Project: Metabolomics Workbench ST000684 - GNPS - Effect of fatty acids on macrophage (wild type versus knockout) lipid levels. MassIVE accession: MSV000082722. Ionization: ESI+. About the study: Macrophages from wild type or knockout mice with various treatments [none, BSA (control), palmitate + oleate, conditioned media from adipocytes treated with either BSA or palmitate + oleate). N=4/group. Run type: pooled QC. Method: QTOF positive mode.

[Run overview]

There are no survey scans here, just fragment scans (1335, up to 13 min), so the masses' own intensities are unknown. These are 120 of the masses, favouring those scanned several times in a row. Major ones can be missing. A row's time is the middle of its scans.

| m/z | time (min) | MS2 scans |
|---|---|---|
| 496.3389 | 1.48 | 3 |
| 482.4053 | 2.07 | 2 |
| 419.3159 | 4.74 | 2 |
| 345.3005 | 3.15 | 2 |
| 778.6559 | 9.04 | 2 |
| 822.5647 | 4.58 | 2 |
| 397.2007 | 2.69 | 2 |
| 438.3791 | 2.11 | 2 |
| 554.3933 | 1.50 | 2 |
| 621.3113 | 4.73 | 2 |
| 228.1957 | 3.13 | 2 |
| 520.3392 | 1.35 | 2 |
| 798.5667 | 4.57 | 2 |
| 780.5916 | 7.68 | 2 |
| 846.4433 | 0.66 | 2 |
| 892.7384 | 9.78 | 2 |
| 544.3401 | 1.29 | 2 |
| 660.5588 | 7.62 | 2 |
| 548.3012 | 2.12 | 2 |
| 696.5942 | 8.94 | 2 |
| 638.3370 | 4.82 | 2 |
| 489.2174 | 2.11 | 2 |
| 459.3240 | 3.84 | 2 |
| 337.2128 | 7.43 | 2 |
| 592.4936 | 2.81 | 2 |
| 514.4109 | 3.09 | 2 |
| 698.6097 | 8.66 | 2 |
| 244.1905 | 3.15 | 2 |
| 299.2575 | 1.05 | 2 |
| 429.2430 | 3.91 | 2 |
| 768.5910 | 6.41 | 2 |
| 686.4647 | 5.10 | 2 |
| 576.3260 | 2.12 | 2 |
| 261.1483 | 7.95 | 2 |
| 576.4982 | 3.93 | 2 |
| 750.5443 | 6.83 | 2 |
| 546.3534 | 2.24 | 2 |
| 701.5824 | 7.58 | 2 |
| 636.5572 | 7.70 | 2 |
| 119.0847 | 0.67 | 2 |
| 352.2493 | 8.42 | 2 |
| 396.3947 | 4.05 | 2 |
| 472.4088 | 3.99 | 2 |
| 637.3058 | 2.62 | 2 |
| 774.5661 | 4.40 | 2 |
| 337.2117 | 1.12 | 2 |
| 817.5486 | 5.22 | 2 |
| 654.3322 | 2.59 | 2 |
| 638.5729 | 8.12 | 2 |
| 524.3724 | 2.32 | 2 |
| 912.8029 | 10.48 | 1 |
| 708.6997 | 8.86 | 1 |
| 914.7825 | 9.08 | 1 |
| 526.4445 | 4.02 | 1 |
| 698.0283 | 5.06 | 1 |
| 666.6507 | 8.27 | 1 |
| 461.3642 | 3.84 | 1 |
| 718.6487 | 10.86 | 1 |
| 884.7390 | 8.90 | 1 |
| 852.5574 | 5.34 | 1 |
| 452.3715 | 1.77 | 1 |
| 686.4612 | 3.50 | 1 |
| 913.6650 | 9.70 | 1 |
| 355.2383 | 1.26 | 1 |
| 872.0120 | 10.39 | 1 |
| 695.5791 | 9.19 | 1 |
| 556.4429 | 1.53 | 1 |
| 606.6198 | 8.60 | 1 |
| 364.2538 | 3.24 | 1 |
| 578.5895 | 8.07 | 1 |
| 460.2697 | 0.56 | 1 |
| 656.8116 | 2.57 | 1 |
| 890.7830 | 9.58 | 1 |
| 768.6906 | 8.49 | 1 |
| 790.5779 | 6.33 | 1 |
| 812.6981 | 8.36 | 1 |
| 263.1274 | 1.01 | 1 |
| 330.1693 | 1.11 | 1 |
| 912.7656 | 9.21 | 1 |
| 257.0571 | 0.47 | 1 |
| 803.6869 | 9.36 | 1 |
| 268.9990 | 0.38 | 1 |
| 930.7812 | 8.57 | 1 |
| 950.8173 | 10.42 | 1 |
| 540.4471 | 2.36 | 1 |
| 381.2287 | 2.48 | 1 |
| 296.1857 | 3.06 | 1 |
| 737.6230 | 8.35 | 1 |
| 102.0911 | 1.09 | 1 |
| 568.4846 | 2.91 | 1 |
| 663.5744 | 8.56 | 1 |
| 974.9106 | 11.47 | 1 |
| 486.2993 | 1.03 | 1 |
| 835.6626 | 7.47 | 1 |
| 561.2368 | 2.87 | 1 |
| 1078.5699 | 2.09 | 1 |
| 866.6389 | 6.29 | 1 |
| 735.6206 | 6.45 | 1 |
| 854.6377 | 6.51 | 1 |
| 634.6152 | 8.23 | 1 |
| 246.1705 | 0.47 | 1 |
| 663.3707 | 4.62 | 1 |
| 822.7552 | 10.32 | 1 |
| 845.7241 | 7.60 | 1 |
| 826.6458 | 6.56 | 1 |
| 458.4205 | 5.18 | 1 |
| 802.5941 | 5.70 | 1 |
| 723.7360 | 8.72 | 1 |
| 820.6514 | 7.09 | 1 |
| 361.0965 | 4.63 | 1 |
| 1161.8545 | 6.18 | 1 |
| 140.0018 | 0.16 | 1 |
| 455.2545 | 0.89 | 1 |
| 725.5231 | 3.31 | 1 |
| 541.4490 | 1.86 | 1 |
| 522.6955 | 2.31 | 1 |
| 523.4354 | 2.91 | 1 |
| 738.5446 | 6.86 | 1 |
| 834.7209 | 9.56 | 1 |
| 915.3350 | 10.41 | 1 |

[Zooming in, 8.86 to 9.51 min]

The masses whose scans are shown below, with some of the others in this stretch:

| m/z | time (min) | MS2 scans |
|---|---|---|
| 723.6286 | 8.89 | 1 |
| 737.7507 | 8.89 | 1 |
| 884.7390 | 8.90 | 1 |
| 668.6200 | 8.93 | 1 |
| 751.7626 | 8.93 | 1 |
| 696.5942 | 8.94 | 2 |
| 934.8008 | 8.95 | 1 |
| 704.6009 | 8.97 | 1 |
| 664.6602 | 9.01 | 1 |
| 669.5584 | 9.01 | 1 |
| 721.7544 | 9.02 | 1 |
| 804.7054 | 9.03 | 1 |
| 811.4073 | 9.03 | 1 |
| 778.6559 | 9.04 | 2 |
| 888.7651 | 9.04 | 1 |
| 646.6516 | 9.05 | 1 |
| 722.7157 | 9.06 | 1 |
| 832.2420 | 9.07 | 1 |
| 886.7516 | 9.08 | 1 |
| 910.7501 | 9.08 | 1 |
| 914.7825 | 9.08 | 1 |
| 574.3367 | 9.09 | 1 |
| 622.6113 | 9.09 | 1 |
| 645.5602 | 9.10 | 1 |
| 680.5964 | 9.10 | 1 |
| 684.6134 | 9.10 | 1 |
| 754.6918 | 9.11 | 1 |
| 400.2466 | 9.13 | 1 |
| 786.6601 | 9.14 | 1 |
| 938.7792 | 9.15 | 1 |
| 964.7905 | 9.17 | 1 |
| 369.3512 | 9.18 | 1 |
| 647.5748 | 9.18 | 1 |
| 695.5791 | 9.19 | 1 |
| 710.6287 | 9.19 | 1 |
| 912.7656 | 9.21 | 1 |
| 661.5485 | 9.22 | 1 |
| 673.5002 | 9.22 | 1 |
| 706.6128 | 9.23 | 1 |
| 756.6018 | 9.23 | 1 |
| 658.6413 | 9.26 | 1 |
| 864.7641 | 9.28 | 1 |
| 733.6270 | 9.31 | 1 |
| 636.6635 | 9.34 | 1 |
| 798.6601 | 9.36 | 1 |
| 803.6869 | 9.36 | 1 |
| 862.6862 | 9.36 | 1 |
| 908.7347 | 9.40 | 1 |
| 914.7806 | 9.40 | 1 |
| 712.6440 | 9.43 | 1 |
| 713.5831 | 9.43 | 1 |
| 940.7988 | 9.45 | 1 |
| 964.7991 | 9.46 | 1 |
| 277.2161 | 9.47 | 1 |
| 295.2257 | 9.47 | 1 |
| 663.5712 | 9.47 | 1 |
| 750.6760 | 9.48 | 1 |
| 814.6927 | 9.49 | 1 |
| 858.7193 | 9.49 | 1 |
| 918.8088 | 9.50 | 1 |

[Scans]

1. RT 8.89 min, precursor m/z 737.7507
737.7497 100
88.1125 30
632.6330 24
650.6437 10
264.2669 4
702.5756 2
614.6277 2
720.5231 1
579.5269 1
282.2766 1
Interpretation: Small ions: 88.1125 C5H14N+. Formula candidates: C47H97N2O3+, score 0.35.

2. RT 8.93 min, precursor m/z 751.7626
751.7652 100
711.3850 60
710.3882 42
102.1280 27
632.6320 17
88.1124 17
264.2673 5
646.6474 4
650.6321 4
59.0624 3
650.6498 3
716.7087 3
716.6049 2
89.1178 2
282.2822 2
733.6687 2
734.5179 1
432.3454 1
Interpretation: Small ions: 102.1280 C6H16N+, 88.1124 C5H14N+.

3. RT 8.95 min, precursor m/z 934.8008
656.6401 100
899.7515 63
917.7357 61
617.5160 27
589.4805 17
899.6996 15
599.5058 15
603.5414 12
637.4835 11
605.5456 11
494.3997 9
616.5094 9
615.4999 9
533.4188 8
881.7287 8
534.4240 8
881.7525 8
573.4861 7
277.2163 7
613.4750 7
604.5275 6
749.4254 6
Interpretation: Best ion formula, uncertain: C57H106NO8+. What was isolated is the M+2 isotope of that ion.

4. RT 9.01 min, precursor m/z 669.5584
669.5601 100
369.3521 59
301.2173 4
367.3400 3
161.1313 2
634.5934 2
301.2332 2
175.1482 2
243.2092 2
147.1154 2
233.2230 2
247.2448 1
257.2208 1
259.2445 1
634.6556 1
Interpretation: Fragments: 369.3521 C27H45+, 301.2173 C20H29O2+. [M+H]+ of C47H72O2; a weak lead is CC(C=CC1=C(C)CCCC1(C)C)=CC=CC(C)=CC(=O)OC1CCC2(C)C(=CCC3C2CCC2(C)C(C(C)CCCC(C)C)CCC32)C1 or something close to it.
Structure candidates for C47H72O2 [M+H]+, most likely first:
26% CC(C=CC1=C(C)CCCC1(C)C)=CC=CC(C)=CC(=O)OC1CCC2(C)C(=CCC3C2CCC2(C)C(C(C)CCCC(C)C)CCC32)C1
11% CC(C=CC1=C(C)CCCC1(C)C)=CC=CC(C)=CC(=O)OC1CCC2(C)C(=CCC3C4CC(C(C)CCCC(C)C)CC4(C)CCC32)C1
63% none of these

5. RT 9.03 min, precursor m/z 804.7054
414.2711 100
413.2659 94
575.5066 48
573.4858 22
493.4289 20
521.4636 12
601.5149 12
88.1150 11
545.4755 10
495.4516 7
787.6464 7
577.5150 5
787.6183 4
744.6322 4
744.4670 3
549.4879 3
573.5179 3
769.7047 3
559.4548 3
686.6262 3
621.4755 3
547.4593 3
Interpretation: Peaks explained: 601.5149 C39H69O4+, 577.5150 C37H69O4+, 573.4858 C37H65O4+, 545.4755 C32H65O6+, 413.2659 C26H37O4+. Best ion formula, uncertain: C50H94NO6+.

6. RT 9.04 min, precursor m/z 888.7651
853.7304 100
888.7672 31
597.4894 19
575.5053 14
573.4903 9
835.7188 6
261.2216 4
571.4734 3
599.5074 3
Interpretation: Ion C55H102NO7+, likely [M+NH4]+ of C55H98O7; structure open. Class: Glycerolipids.

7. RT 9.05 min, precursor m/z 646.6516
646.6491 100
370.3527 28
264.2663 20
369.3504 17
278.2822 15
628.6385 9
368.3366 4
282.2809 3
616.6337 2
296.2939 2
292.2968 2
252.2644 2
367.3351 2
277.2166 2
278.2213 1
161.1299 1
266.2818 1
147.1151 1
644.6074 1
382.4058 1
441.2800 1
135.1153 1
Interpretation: Precursor loses H2O to 628.6385. Ion formula C43H84NO2+; adduct and structure open. A better scan would help confirm this.

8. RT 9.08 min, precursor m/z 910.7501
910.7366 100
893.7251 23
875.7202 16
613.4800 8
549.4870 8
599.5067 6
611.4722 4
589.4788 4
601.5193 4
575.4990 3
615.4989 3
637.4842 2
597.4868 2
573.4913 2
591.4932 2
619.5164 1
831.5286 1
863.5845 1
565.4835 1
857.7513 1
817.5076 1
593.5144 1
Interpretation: Precursor loses NH3 to 893.7251. Assigned product ions: 893.7251 C57H97O7+, 613.4800 C39H65O5+, 589.4788 C37H65O5+, 549.4870 C35H65O4+. Ion C57H100NO7+, likely [M+NH4]+ of C57H96O7; structure open. Class: Glycerolipids.

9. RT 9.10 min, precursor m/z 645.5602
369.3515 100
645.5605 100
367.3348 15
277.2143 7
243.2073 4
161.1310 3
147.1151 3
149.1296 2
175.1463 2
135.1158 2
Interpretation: Tentatively the lipid CE 18:4 (C45H72O2, [M+H]+).

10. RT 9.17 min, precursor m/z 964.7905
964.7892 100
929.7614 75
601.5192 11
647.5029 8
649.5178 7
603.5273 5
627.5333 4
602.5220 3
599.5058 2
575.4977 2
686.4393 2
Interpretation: Best ion formula, uncertain: C61H106NO7+. A better scan would help confirm this.

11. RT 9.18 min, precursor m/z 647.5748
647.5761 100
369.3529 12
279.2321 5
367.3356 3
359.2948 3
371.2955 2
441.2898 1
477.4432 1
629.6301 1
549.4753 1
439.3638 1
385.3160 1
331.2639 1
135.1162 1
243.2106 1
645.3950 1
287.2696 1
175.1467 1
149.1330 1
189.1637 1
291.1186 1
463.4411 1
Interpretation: Fragments: 369.3529 C27H45+, 367.3356 C27H43+, 359.2948 C24H39O2+, 279.2321 C18H31O2+. Tentatively the lipid CE 18:3 (C45H74O2, [M+H]+).

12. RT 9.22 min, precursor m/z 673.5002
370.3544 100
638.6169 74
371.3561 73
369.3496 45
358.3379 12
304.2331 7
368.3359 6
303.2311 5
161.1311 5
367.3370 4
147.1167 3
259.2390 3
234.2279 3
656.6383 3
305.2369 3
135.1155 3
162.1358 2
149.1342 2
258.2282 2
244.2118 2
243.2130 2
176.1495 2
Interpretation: Likely inorganic or metal-containing ion. A better scan would help confirm this.

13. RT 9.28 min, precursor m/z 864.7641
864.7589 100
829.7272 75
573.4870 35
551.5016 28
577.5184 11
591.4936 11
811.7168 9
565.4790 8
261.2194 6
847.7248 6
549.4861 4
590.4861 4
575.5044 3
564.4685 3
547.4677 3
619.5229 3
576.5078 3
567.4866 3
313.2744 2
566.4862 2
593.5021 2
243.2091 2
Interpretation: Precursor loses H2O + NH3 to 829.7272. Ion C53H102NO7+, likely [M+NH4]+ of C53H98O7; structure open. Class: Glycerolipids.

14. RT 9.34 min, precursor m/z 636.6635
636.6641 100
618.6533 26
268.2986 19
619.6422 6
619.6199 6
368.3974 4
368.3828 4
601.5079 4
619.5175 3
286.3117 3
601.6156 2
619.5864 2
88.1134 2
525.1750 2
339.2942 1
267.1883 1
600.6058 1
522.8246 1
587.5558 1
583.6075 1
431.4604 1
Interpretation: Precursor loses H2O to 618.6533. Formula candidates: C42H86NO2+, score 0.91. If right, neutral C42H85NO2, [M+H]+. If C42H86NO2+: assigned ions: 618.6533 C42H84NO+, 268.2986 C18H38N+.

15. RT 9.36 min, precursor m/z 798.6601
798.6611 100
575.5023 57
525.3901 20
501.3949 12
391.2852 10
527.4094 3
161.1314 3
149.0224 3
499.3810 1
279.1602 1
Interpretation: Best ion formula, uncertain: C50H88NO6+.

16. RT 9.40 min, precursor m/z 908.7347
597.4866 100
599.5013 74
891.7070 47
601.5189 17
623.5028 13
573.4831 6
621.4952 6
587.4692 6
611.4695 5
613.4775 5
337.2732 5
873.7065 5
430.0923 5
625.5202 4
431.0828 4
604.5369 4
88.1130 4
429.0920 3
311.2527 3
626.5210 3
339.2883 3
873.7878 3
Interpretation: Precursor loses NH3 to 891.7070. Ion C57H98NO7+, likely [M+NH4]+ of C57H94O7; structure open. Class: Glycerolipids.

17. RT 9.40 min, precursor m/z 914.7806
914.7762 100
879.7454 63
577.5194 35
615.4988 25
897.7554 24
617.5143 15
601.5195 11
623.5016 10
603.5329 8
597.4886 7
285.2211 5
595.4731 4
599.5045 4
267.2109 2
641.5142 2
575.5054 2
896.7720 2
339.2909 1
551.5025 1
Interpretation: Precursor loses NH3 to 897.7554, H2O + NH3 to 879.7454. Best ion formula, uncertain: C57H104NO7+.

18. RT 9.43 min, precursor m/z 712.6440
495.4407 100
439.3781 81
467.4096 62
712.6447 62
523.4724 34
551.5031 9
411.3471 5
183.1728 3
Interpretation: Peaks explained: 495.4407 C31H59O4+, 439.3781 C27H51O4+. triacylglycerol; TG 40:0; C43H82O6; [M+NH4]+.

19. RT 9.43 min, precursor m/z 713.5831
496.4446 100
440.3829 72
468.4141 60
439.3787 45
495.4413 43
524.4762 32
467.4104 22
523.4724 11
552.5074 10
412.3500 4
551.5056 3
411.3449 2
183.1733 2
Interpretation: Formula candidates: C42H82O6P+, score 0.47.

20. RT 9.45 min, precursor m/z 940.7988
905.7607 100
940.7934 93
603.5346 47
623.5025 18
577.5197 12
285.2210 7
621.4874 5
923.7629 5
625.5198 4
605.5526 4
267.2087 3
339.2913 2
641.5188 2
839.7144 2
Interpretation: Precursor loses H2O + NH3 to 905.7607. Fragment formulas: 905.7607 C59H101O6+, 623.5025 C41H67O4+, 603.5346 C39H71O4+. Best ion formula, uncertain: C59H106NO7+.

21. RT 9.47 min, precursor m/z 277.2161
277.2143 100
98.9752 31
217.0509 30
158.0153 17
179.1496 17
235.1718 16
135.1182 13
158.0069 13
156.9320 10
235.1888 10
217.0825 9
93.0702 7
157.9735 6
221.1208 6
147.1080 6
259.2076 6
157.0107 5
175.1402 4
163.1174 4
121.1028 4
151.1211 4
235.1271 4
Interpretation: Best ion formula, uncertain: C18H29O2+.

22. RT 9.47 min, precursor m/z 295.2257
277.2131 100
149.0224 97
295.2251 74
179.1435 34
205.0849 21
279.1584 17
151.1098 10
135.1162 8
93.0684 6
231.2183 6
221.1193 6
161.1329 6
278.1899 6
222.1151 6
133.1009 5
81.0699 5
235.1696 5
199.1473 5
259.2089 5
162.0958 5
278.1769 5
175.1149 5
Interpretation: Small ions: 161.1329 C12H17+, 135.1162 C10H15+, 133.1009 C10H13+, 81.0699 C6H9+.

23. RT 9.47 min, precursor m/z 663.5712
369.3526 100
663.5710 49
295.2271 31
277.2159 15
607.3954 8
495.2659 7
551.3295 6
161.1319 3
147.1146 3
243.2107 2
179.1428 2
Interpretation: Assigned ions: 369.3526 C27H45+, 295.2271 C18H31O3+, 277.2159 C18H29O2+. Ion C45H75O3+, likely [M+H]+ of C45H74O3; structure open. Class: Steroids and steroid derivatives.
Structure candidates for C45H74O3 [M+H]+, most likely first:
14% CCCCCc1oc(CCCCCCC(=O)OC2CCC3(C)C(=CCC4C3CCC3(C)C(C(C)CCCC(C)C)CCC43)C2)c(C)c1C
86% none of these

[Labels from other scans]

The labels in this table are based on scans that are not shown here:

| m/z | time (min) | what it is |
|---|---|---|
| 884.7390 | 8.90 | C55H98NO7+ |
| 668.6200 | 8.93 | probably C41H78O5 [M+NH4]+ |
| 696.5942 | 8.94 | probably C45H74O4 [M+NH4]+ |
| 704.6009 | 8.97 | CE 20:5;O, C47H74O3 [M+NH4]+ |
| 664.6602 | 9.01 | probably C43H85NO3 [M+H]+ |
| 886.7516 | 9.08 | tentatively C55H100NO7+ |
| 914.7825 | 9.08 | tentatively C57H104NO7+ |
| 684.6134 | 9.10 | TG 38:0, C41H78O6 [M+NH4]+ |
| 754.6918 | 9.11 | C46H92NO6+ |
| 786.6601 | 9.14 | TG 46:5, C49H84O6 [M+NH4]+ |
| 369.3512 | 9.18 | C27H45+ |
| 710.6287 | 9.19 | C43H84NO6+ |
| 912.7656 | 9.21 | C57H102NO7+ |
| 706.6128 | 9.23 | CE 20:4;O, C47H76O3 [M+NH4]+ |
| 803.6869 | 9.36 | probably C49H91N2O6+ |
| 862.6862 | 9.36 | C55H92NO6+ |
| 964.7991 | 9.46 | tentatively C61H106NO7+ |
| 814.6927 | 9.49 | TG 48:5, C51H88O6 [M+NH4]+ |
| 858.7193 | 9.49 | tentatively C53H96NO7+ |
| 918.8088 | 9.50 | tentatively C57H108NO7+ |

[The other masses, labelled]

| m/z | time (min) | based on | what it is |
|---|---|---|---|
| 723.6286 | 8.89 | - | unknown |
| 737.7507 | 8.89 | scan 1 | unknown |
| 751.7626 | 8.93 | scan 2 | unknown |
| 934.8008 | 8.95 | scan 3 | perhaps an isotope peak of C57H106NO8+ |
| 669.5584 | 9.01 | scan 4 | tentatively CC(C=CC1=C(C)CCCC1(C)C)=CC=CC(C)=CC(=O)OC1CCC2(C)C(=CCC3C2CCC2(C)C(C(C)CCCC(C)C)CCC32)C1 or an isomer, C47H72O2 [M+H]+ |
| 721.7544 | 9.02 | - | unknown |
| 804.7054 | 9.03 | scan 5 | tentatively C50H94NO6+ |
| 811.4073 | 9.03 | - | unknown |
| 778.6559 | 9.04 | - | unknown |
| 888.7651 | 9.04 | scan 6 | probably C55H98O7 [M+NH4]+ |
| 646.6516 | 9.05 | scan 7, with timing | probably [M+H-H2O]+ of the molecule that gives 664.6602 (C43H85NO3) |
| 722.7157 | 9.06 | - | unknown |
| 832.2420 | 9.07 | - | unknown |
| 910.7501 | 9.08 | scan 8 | probably C57H96O7 [M+NH4]+ |
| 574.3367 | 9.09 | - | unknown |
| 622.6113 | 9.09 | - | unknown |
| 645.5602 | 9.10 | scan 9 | tentatively CE 18:4, C45H72O2 [M+H]+ |
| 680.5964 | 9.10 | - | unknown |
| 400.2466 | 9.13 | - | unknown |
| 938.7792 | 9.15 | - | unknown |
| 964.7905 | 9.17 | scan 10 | tentatively C61H106NO7+ |
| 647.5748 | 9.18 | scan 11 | tentatively CE 18:3, C45H74O2 [M+H]+ |
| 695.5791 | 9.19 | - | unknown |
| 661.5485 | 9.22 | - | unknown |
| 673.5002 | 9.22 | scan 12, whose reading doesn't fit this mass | unknown |
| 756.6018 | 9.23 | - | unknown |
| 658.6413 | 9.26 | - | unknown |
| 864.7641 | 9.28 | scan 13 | probably C53H98O7 [M+NH4]+ |
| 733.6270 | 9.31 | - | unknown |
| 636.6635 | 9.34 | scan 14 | unknown |
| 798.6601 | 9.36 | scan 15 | tentatively C50H88NO6+ |
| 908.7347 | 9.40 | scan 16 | probably C57H94O7 [M+NH4]+ |
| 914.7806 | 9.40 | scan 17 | tentatively C57H104NO7+ |
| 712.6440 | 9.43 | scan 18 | TG 40:0, C43H82O6 [M+NH4]+ |
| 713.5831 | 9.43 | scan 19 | unknown |
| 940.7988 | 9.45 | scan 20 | tentatively C59H106NO7+ |
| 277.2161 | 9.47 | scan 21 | tentatively C18H29O2+ |
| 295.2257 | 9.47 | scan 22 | unknown |
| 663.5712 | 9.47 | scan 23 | probably C45H74O3 [M+H]+ |
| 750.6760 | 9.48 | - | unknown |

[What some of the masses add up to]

- At 9.01 min, 2 masses probably come from one molecule, C43H85NO3: 664.6602 [M+H]+ and 646.6516 [M+H-H2O]+.